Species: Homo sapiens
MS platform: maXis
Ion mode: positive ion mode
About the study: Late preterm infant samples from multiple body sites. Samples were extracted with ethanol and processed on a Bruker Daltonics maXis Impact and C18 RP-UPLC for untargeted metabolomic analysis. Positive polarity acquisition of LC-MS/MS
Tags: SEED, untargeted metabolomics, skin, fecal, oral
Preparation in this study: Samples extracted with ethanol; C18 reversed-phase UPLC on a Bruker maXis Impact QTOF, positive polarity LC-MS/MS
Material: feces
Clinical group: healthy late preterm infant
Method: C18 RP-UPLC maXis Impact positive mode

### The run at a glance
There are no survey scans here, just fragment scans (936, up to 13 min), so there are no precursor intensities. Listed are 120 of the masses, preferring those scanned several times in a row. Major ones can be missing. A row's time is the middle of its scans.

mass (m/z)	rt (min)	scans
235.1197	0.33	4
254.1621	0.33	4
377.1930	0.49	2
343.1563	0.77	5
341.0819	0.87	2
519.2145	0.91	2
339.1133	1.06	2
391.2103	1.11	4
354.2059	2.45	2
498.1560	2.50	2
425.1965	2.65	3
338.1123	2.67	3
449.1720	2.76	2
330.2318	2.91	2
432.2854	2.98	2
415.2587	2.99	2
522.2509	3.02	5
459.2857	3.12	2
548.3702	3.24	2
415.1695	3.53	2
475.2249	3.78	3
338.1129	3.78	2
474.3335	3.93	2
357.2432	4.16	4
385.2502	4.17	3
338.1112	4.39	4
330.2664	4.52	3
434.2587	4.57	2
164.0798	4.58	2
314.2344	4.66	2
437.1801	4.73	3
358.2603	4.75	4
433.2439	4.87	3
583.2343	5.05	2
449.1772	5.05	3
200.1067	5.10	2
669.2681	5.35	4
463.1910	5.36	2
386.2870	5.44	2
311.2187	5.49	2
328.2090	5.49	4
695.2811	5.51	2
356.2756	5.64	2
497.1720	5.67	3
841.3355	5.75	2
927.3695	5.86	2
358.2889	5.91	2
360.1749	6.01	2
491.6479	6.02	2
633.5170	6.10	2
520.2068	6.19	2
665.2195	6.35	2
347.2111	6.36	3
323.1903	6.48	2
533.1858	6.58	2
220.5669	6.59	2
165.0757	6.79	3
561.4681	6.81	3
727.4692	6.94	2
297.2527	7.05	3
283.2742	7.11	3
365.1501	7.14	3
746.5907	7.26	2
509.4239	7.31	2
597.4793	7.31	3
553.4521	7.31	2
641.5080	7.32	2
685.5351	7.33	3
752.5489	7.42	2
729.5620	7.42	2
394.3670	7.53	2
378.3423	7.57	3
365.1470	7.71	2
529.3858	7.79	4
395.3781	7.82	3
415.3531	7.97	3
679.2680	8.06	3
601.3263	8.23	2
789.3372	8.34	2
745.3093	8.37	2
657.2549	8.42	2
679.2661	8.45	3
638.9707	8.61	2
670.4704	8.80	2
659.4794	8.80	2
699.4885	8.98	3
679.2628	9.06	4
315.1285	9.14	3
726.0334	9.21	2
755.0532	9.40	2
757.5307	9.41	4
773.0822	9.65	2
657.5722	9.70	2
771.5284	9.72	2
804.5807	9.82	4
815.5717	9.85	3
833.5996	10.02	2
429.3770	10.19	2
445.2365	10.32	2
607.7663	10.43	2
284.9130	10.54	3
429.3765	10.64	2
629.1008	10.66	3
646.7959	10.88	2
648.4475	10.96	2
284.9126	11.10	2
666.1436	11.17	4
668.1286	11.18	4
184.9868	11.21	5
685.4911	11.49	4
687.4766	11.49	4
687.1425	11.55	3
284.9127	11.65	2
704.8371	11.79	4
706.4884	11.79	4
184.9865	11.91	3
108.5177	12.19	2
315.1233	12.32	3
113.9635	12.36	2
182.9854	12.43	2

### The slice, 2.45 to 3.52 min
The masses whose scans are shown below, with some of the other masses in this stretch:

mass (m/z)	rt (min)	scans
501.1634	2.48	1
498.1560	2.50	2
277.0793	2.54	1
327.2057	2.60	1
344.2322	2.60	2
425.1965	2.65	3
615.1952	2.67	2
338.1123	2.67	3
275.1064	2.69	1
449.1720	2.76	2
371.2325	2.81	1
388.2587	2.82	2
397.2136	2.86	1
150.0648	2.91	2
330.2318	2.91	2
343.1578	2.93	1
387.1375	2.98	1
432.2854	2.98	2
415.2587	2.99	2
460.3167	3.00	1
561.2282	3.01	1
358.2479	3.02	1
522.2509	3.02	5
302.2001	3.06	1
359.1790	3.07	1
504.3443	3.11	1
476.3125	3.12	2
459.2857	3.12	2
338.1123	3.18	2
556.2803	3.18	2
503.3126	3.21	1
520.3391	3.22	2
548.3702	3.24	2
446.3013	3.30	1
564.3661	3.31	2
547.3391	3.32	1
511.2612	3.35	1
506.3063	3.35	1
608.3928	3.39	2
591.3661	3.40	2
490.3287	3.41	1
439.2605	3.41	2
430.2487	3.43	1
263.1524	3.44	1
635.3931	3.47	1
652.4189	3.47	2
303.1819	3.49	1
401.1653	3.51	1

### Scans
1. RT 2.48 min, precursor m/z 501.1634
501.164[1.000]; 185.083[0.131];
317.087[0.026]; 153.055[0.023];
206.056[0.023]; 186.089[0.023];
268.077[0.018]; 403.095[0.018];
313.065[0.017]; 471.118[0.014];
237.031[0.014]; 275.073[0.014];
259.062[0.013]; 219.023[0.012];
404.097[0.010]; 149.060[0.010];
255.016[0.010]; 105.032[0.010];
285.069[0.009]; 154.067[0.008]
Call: Tentatively Kelampayoside A, COc1cc(OC2OC(COC3OCC(O)(CO)C3O)C(O)C(O)C2O)cc(OC)c1OC or a related isomer (C20H30O13, [M+Na]+). A better scan would help confirm this. Estimated probability 0.53.
Peaks: m/z 149.060 C9H9O2+; m/z 153.055 C8H9O3+; m/z 185.083 C9H13O4+; m/z 255.016 C10H7O8+; m/z 259.062 C14H11O5+; m/z 501.164 C20H30NaO13+ (precursor)

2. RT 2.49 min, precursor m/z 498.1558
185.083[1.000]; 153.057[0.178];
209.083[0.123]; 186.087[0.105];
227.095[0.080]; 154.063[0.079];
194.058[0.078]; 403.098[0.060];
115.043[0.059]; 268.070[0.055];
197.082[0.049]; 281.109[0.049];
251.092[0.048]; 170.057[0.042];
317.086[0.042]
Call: Tentative composition C19H29N3NaO9S+. This ion alone may not settle the call. Estimated probability 0.76.
Peaks: m/z 185.083 C9H13O4+; m/z 197.082 C10H13O4+

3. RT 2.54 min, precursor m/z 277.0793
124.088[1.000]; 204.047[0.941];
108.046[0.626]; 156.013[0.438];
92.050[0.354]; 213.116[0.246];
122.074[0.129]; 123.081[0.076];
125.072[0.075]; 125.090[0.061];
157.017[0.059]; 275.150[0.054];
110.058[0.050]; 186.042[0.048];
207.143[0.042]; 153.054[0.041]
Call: Formula candidates: C11H12F3N2O3+ 0.08. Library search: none.

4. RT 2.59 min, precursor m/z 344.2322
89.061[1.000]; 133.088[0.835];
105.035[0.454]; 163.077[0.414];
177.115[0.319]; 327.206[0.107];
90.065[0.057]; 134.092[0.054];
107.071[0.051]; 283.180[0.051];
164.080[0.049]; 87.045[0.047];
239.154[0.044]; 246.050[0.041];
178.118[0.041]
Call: Tentative composition C14H34NO8+. Estimated probability 0.88. Class: Organooxygen compounds. A better scan would help confirm this.
Peaks: m/z 87.045 C4H7O2+; m/z 89.061 C4H9O2+; m/z 105.035 C7H5O+; m/z 107.071 C4H11O3+; m/z 133.088 C6H13O3+; m/z 163.077 C10H11O2+

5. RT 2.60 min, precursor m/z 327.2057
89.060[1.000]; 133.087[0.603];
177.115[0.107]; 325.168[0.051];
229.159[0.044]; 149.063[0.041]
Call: [M+H]+ of C14H30O8, probably heptaethylene glycol, OCCOCCOCCOCCOCCOCCOCCO. Estimated probability 0.86. Class: Organooxygen compounds. A better scan would help confirm this.
Peaks: m/z 89.060 C4H9O2+; m/z 133.087 C6H13O3+ loss of C8H18O5
Candidates for C14H30O8 [M+H]+, with the chance of each: heptaethylene glycol, OCCOCCOCCOCCOCCOCCOCCO (86%); not listed (14%)

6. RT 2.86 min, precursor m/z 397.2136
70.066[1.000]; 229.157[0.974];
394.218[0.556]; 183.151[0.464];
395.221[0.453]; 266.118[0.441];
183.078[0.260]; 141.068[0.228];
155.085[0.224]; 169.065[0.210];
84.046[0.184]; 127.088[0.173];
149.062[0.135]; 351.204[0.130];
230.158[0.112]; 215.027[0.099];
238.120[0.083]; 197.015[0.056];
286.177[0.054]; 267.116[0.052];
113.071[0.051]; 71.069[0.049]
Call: Likely formula C18H28N4O6 ([M+H]+, ion C18H29N4O6+). Estimated probability 0.83. Class: Polypeptides. A better scan would help confirm this.
Peaks: m/z 70.066 C4H8N+; m/z 84.046 C4H6NO+; m/z 113.071 C5H9N2O+; m/z 127.088 C6H11N2O+; m/z 141.068 C6H9N2O2+; m/z 155.085 C12H11+; m/z 169.065 C12H9O+; m/z 183.078 C8H11N2O3+; m/z 183.151 C10H19N2O+; m/z 238.120 C11H16N3O3+ loss of C7H13NO3; m/z 266.118 C17H16NO2+; m/z 267.116 C16H15N2O2+; m/z 286.177 C13H24N3O4+ loss of C5H5NO2; m/z 351.204 C17H27N4O4+ loss of CH2O2
Candidates for C18H28N4O6 [M+H]+, with the chance of each: CCC(C)C(NC(=O)C1CCCN1C(=O)CNC(=O)C1CCC(=O)N1)C(=O)O (in silico) (7%); CC(C)CC(NC(=O)C1CCCN1C(=O)CNC(=O)C1CCC(=O)N1)C(=O)O (in silico) (3%); not listed (90%)

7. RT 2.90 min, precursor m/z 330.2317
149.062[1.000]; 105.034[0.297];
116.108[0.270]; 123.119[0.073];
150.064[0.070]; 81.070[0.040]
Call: By mass alone: 123.119 C9H15+. Formula candidates: C16H33N3O2P+ 0.19; C17H32NO5+ 0.10. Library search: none.

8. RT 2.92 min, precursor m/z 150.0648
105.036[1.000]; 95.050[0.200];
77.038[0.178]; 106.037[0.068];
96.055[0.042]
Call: Tentative composition C7H8N3O+. A better scan would help confirm this. Much of the strong signal is not assigned to this ion.

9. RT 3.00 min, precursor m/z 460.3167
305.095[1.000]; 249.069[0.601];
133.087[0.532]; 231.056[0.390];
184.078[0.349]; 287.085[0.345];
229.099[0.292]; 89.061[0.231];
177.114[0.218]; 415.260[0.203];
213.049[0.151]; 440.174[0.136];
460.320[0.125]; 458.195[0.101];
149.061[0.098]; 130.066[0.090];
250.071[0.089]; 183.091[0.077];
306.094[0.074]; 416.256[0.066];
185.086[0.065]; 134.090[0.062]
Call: Tentative composition C20H46NO10+. A better scan would help confirm this. Much of the strong signal is not assigned to this ion.

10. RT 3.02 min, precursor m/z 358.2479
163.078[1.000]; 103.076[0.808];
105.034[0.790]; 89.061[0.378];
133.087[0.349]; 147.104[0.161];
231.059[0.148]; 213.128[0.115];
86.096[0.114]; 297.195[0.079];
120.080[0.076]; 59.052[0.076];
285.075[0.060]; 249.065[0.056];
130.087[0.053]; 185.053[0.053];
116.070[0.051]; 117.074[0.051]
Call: [M+NH4]+ of C15H32O8; best candidate, uncertain: COCCOCCOCCOCCOCCOCCOCCO. A better scan would help confirm this. Estimated probability 0.61.
Peaks: m/z 89.061 C4H9O2+; m/z 103.076 C5H11O2+; m/z 105.034 C7H5O+; m/z 133.087 C6H13O3+; m/z 163.078 C10H11O2+
Candidates for C15H32O8 [M+NH4]+, with the chance of each: COCCOCCOCCOCCOCCOCCOCCO (61%); not listed (39%)

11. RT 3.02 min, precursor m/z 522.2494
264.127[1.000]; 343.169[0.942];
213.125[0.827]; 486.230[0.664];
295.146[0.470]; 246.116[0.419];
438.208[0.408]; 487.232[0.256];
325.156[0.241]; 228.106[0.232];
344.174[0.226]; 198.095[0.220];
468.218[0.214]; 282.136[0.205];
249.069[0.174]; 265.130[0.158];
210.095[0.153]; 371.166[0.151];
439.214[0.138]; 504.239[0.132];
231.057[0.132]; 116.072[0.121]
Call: Likely formula C25H35N3O9 ([M+H]+, ion C25H36N3O9+). A better scan would help confirm this. Estimated probability 0.74.
Peaks: m/z 116.072 C5H10NO2+; m/z 213.125 C10H17N2O3+; m/z 228.106 C7H18NO7+; m/z 282.136 C14H20NO5+; m/z 325.156 C19H21N2O3+ loss of C6H15NO6; m/z 438.208 C24H28N3O5+; m/z 468.218 C25H30N3O6+ loss of 3 H2O; m/z 486.230 C25H32N3O7+ loss of 2 H2O; m/z 504.239 C25H34N3O8+ loss of H2O
Candidates for C25H35N3O9 [M+H]+, with the chance of each: O=C(CNC(Cc1ccccc1)C(=O)N1CCCC1C(=O)N1CCCC1C(=O)O)C(O)C(O)C(O)CO (in silico) (10%); O=C(O)C1CCCN1C(=O)C1CCCN1C(=O)C(Cc1ccccc1)NCC1(O)OC(CO)C(O)C1O (in silico) (3%); not listed (87%)

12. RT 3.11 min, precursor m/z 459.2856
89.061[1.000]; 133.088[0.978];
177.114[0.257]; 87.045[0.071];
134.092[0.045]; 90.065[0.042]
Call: [M+H]+ of C20H42O11, probably decaethylene glycol, OCCOCCOCCOCCOCCOCCOCCOCCOCCOCCO. Estimated probability 0.87. Class: Organooxygen compounds.
Peaks: m/z 87.045 C4H7O2+; m/z 89.061 C4H9O2+; m/z 133.088 C6H13O3+; m/z 177.114 C8H17O4+
Candidates for C20H42O11 [M+H]+, with the chance of each: decaethylene glycol, OCCOCCOCCOCCOCCOCCOCCOCCOCCOCCO (87%); not listed (13%)

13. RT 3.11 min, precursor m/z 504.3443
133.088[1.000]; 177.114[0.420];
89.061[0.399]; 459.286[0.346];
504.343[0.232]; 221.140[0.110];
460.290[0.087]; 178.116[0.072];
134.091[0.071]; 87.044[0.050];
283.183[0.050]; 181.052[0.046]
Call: Likely formula C22H46O11 ([M+NH4]+, ion C22H50NO11+). Estimated probability 0.76. Class: Organooxygen compounds. A better scan would help confirm this.
Peaks: m/z 87.044 C4H7O2+; m/z 89.061 C4H9O2+; m/z 133.088 C6H13O3+; m/z 177.114 C8H17O4+; m/z 181.052 C9H9O4+; m/z 221.140 C10H21O5+; m/z 459.286 C20H43O11+ loss of C2H7N; m/z 504.343 C22H50NO11+ (precursor)
Candidates for C22H46O11 [M+NH4]+, with the chance of each: CCOCCOCCOCCOCCOCCOCCOCCOCCOCCOCCO (45%); not listed (55%)

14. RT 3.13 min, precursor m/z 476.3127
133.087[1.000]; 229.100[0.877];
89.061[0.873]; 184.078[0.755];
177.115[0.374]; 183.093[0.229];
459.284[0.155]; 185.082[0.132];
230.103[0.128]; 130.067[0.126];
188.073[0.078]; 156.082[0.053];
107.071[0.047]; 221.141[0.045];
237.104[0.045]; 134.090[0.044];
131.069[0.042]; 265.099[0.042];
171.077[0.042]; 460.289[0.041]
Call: Elutes with scan 12, and the two masses fit one molecule, C20H42O11, as [M+H]+ there and [M+NH4]+ here. The ion is then C20H46NO11+.
Peaks: m/z 89.061 C4H9O2+; m/z 107.071 C4H11O3+; m/z 133.087 C6H13O3+; m/z 156.082 C11H10N+; m/z 184.078 C12H10NO+; m/z 188.073 C11H10NO2+; m/z 459.284 C20H43O11+ loss of NH3

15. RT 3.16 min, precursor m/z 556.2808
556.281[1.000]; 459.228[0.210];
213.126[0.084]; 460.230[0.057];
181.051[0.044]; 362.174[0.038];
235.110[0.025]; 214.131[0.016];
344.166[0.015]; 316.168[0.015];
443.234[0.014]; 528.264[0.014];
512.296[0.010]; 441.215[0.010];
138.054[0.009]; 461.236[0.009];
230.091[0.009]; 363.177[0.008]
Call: Likely formula C26H39N5O7 ([M+Na]+, ion C26H39N5NaO7+). Estimated probability 0.73.
Peaks: m/z 443.234 C23H31N4O5+ loss of C3H8NNaO2; m/z 459.228 C23H31N4O6+ loss of C3H8NNaO; m/z 556.281 C26H39N5NaO7+ (precursor)

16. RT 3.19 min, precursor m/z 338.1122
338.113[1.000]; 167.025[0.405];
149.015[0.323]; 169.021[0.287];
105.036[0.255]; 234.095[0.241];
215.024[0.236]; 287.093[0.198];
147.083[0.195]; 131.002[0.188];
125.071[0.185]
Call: Tentative composition C18H18NaO5+. What was isolated is the M+1 isotope of that ion.

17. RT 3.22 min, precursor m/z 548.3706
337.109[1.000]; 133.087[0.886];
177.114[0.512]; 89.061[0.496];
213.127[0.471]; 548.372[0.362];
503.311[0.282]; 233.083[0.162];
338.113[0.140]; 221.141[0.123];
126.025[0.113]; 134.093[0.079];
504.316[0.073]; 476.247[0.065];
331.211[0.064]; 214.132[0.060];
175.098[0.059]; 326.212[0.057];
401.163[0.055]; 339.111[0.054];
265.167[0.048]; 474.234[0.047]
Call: Tentative composition C24H54NO12+. A better scan would help confirm this. Estimated probability 0.68.
Peaks: m/z 89.061 C4H9O2+; m/z 133.087 C6H13O3+; m/z 175.098 C8H15O4+; m/z 177.114 C8H17O4+; m/z 213.127 C15H17O+; m/z 233.083 C13H13O4+; m/z 265.167 C12H25O6+; m/z 503.311 C22H47O12+ loss of C2H7N; m/z 548.372 C24H54NO12+ (precursor)
Candidates for C24H50O12 [M+NH4]+, with the chance of each: CCOCCOCCOCCOCCOCCOCCOCCOCCOCCOCCOCCO (in silico) (10%); not listed (90%)

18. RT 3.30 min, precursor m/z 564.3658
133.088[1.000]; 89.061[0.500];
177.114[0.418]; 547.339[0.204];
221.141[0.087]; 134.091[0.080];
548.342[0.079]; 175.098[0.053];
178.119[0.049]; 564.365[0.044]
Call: Tentatively dodecaethylene glycol, OCCOCCOCCOCCOCCOCCOCCOCCOCCOCCOCCOCCO or a related isomer (C24H50O13, [M+NH4]+). A better scan would help confirm this. Estimated probability 0.57.
Peaks: m/z 89.061 C4H9O2+; m/z 133.088 C6H13O3+; m/z 175.098 C8H15O4+; m/z 177.114 C8H17O4+; m/z 221.141 C10H21O5+; m/z 547.339 C24H51O13+ loss of NH3; m/z 564.365 C24H54NO13+ (precursor)
Candidates for C24H50O13 [M+NH4]+, with the chance of each: dodecaethylene glycol, OCCOCCOCCOCCOCCOCCOCCOCCOCCOCCOCCOCCO (38%); not listed (62%)

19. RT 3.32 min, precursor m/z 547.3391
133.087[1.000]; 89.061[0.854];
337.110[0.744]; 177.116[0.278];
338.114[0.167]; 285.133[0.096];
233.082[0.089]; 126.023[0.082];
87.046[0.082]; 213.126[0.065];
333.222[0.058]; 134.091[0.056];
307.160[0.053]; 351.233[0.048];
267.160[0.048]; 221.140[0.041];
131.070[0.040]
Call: Appears at about the same time as scan 18, and the two masses fit one molecule, C24H50O13, as [M+NH4]+ there and [M+H]+ here. [M+H]+ of C24H50O13, probably dodecaethylene glycol, OCCOCCOCCOCCOCCOCCOCCOCCOCCOCCOCCOCCO. Estimated probability 0.77. Class: Organooxygen compounds.
Peaks: m/z 89.061 C4H9O2+; m/z 131.070 C6H11O3+; m/z 133.087 C6H13O3+; m/z 213.126 C15H17O+; m/z 221.140 C10H21O5+; m/z 233.082 C13H13O4+; m/z 267.160 C15H23O4+; m/z 285.133 C14H21O6+
Candidates for C24H50O13 [M+H]+, with the chance of each: dodecaethylene glycol, OCCOCCOCCOCCOCCOCCOCCOCCOCCOCCOCCOCCO (77%); not listed (23%)

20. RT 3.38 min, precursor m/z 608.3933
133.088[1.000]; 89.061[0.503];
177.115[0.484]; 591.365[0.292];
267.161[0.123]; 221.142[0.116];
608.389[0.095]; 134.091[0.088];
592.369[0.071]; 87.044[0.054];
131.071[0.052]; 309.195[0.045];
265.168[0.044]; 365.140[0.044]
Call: Tentative composition C26H58NO14+. Estimated probability 0.88. Class: Organooxygen compounds. A better scan would help confirm this.
Peaks: m/z 87.044 C4H7O2+; m/z 89.061 C4H9O2+; m/z 131.071 C6H11O3+; m/z 133.088 C6H13O3+; m/z 267.161 C15H23O4+; m/z 591.365 C26H55O14+ loss of NH3; m/z 608.389 C26H58NO14+ (precursor)

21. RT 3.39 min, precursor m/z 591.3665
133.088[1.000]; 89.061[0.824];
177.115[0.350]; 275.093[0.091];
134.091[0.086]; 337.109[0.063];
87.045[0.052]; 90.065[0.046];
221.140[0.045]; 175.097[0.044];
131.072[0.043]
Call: [M+H]+ of C26H54O14: HO-PEG13-OH, OCCOCCOCCOCCOCCOCCOCCOCCOCCOCCOCCOCCOCCO. Estimated probability 0.94. Class: Organooxygen compounds.
Peaks: m/z 87.045 C4H7O2+; m/z 89.061 C4H9O2+; m/z 131.072 C6H11O3+; m/z 133.088 C6H13O3+; m/z 175.097 C8H15O4+; m/z 221.140 C10H21O5+; m/z 275.093 C15H15O5+
Candidates for C26H54O14 [M+H]+, with the chance of each: HO-PEG13-OH, OCCOCCOCCOCCOCCOCCOCCOCCOCCOCCOCCOCCOCCO (94%); not listed (6%)

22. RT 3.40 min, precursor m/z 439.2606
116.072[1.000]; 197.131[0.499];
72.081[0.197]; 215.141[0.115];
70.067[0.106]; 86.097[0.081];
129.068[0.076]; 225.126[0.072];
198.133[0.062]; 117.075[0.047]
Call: Likely formula C21H34N4O6 ([M+H]+, ion C21H35N4O6+). A better scan would help confirm this. Estimated probability 0.74.
Peaks: m/z 70.067 C4H8N+; m/z 72.081 C4H10N+; m/z 86.097 C5H12N+; m/z 116.072 C5H10NO2+; m/z 129.068 C5H9N2O2+

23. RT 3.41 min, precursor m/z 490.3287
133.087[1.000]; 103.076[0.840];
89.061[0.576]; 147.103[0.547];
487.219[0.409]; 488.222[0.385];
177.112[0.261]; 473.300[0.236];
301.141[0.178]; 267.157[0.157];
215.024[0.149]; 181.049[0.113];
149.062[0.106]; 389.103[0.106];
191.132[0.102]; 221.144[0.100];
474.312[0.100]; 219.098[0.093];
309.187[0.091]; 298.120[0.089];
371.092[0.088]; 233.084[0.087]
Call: [M+NH4]+ of C21H44O11; best candidate, uncertain: COCCOCCOCCOCCOCCOCCOCCOCCOCCOCCO. Estimated probability 0.52. Class: Organooxygen compounds.
Peaks: m/z 89.061 C4H9O2+; m/z 103.076 C5H11O2+; m/z 133.087 C6H13O3+; m/z 147.103 C7H15O3+; m/z 149.062 C9H9O2+; m/z 177.112 C8H17O4+; m/z 181.049 C9H9O4+; m/z 267.157 C15H23O4+; m/z 473.300 C21H45O11+ loss of NH3
Candidates for C21H44O11 [M+NH4]+, with the chance of each: COCCOCCOCCOCCOCCOCCOCCOCCOCCOCCO (52%); not listed (48%)

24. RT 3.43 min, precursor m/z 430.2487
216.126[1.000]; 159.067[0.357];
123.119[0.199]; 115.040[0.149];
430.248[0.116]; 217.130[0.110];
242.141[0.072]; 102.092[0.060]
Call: Ion formula C21H36NO8+; adduct and structure open. Much of the strong signal is not assigned to this ion.

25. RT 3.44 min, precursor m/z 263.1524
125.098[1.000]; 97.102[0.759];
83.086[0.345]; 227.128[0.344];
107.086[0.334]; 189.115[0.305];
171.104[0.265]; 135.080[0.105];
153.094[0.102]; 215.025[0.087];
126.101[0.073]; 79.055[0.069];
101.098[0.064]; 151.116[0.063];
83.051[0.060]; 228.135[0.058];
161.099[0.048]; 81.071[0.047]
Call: Tentatively the lipid MG 9:1;O2 (C12H22O6, [M+H]+). A better scan would help confirm this. Estimated probability 0.62.
Peaks: m/z 79.055 C6H7+; m/z 81.071 C6H9+ loss of C6H14O6; m/z 83.051 C5H7O+ loss of C7H16O5; m/z 83.086 C6H11+ loss of C6H12O6; m/z 97.102 C7H13+ loss of C5H10O6; m/z 101.098 C6H13O+ loss of C6H10O5; m/z 107.086 C8H11+; m/z 125.098 C8H13O+ loss of C4H10O5; m/z 135.080 C9H11O+; m/z 171.104 C9H15O3+ loss of C3H8O3; m/z 189.115 C9H17O4+ loss of C3H6O2; m/z 227.128 C12H19O4+ loss of 2 H2O

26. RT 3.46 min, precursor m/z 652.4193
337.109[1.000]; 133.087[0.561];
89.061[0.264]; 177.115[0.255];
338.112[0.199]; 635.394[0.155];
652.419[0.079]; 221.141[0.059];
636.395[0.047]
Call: Ion formula C28H62NO15+; adduct and structure open. Estimated probability 0.98. Class: Organooxygen compounds.
Peaks: m/z 89.061 C4H9O2+; m/z 133.087 C6H13O3+; m/z 635.394 C28H59O15+ loss of NH3; m/z 652.419 C28H62NO15+ (precursor)

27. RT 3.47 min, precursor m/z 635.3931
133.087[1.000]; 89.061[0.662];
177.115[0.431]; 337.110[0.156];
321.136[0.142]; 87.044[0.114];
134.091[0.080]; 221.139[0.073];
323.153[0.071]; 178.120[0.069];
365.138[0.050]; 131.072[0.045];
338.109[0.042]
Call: [M+H]+ of C28H58O15, probably HO-PEG14-OH, OCCOCCOCCOCCOCCOCCOCCOCCOCCOCCOCCOCCOCCOCCO. Estimated probability 0.80. Class: Organooxygen compounds.
Peaks: m/z 87.044 C4H7O2+; m/z 89.061 C4H9O2+; m/z 131.072 C6H11O3+; m/z 133.087 C6H13O3+; m/z 221.139 C10H21O5+; m/z 321.136 C17H21O6+; m/z 323.153 C17H23O6+
Candidates for C28H58O15 [M+H]+, with the chance of each: HO-PEG14-OH, OCCOCCOCCOCCOCCOCCOCCOCCOCCOCCOCCOCCOCCOCCO (80%); not listed (20%)

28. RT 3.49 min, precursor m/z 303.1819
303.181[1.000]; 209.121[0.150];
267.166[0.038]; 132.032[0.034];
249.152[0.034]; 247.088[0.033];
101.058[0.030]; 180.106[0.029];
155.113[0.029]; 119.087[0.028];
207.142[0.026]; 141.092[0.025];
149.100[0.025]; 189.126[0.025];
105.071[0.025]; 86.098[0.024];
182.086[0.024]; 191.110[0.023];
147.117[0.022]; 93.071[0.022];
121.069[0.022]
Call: Mass differences fit 3 H2O to 249.152. By mass alone: 86.098 C5H12N+. Often a marker: 86.098 (leucine or isoleucine immonium); isomers are possible. No formula scored well. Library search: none.

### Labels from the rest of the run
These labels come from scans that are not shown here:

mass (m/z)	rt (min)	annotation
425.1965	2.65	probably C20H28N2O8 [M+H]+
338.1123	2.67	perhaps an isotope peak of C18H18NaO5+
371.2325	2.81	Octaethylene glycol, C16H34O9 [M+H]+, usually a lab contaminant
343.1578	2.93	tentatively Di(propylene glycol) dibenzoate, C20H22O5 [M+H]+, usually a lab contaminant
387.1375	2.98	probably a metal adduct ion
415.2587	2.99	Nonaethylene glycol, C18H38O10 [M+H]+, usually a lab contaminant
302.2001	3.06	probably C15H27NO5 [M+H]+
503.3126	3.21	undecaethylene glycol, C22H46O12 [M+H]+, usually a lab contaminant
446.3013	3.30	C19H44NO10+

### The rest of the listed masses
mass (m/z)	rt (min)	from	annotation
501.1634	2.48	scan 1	tentatively Kelampayoside A or an isomer, C20H30O13 [M+Na]+
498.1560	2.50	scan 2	tentatively C19H29N3NaO9S+
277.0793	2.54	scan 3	unknown
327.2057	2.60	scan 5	likely heptaethylene glycol, C14H30O8 [M+H]+, usually a lab contaminant
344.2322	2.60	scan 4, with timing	probably [M+NH4]+ of the molecule that gives 327.2057 (likely heptaethylene glycol), usually a lab contaminant
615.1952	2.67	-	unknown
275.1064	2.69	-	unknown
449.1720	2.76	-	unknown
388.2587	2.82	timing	probably [M+NH4]+ of the molecule that gives 371.2325 (Octaethylene glycol), usually a lab contaminant
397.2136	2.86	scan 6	probably C18H28N4O6 [M+H]+
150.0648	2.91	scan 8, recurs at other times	tentatively C7H8N3O+ (the spectrum may be mixed) (perhaps background, or a peak's tail)
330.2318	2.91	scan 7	unknown
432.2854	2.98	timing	probably [M+NH4]+ of the molecule that gives 415.2587 (Nonaethylene glycol), usually a lab contaminant
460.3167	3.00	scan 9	tentatively C20H46NO10+ (the spectrum may be mixed)
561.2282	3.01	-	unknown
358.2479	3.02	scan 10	tentatively COCCOCCOCCOCCOCCOCCOCCO, C15H32O8 [M+NH4]+, usually a lab contaminant
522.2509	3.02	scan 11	probably C25H35N3O9 [M+H]+
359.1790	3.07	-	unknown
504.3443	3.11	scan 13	probably C22H46O11 [M+NH4]+
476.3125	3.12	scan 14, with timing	probably [M+NH4]+ of the molecule that gives 459.2857 (likely decaethylene glycol), usually a lab contaminant
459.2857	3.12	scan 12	likely decaethylene glycol, C20H42O11 [M+H]+, usually a lab contaminant
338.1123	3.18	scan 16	perhaps an isotope peak of C18H18NaO5+
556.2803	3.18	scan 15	probably C26H39N5O7 [M+Na]+
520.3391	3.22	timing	probably [M+NH4]+ of the molecule that gives 503.3126 (undecaethylene glycol), usually a lab contaminant
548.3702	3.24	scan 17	tentatively C24H54NO12+
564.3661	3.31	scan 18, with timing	probably [M+NH4]+ of the molecule that gives 547.3391 (likely dodecaethylene glycol), usually a lab contaminant
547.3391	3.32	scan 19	likely dodecaethylene glycol, C24H50O13 [M+H]+, usually a lab contaminant
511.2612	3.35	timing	probably [M+K]+ of the molecule that gives 490.3287 (tentatively COCCOCCOCCOCCOCCOCCOCCOCCOCCOCCO), usually a lab contaminant
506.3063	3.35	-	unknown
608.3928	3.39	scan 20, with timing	probably [M+NH4]+ of the molecule that gives 591.3661 (HO-PEG13-OH), usually a lab contaminant
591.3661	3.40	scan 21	HO-PEG13-OH, C26H54O14 [M+H]+, usually a lab contaminant
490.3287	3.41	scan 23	tentatively COCCOCCOCCOCCOCCOCCOCCOCCOCCOCCO, C21H44O11 [M+NH4]+, usually a lab contaminant
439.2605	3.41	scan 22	probably C21H34N4O6 [M+H]+
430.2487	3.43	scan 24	probably C21H36NO8+ (the spectrum may be mixed)
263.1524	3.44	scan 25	tentatively MG 9:1;O2, C12H22O6 [M+H]+
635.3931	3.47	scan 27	likely HO-PEG14-OH, C28H58O15 [M+H]+, usually a lab contaminant
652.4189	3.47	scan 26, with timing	probably [M+NH4]+ of the molecule that gives 635.3931 (likely HO-PEG14-OH), usually a lab contaminant
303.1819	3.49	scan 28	unknown
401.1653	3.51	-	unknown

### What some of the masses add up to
- At 2.60 min, 2 masses probably come from one molecule, likely heptaethylene glycol (C14H30O8), usually a lab contaminant: 327.2057 [M+H]+ and 344.2322 [M+NH4]+.
- At 2.81 min, 2 masses probably come from one molecule, Octaethylene glycol (C16H34O9), usually a lab contaminant: 371.2325 [M+H]+ and 388.2587 [M+NH4]+.
- At 2.99 min, 2 masses probably come from one molecule, Nonaethylene glycol (C18H38O10), usually a lab contaminant: 415.2587 [M+H]+ and 432.2854 [M+NH4]+.
- At 3.12 min, 2 masses probably come from one molecule, likely decaethylene glycol (C20H42O11), usually a lab contaminant: 459.2857 [M+H]+ and 476.3125 [M+NH4]+.
- At 3.21 min, 2 masses probably come from one molecule, undecaethylene glycol (C22H46O12), usually a lab contaminant: 503.3126 [M+H]+ and 520.3391 [M+NH4]+.
- At 3.32 min, 2 masses probably come from one molecule, likely dodecaethylene glycol (C24H50O13), usually a lab contaminant: 547.3391 [M+H]+ and 564.3661 [M+NH4]+.
- At 3.40 min, 2 masses probably come from one molecule, HO-PEG13-OH (C26H54O14), usually a lab contaminant: 591.3661 [M+H]+ and 608.3928 [M+NH4]+.
- At 3.41 min, 2 masses probably come from one molecule, tentatively COCCOCCOCCOCCOCCOCCOCCOCCOCCOCCO (C21H44O11), usually a lab contaminant: 490.3287 [M+NH4]+ and 511.2612 [M+K]+.
- At 3.47 min, 2 masses probably come from one molecule, likely HO-PEG14-OH (C28H58O15), usually a lab contaminant: 635.3931 [M+H]+ and 652.4189 [M+NH4]+.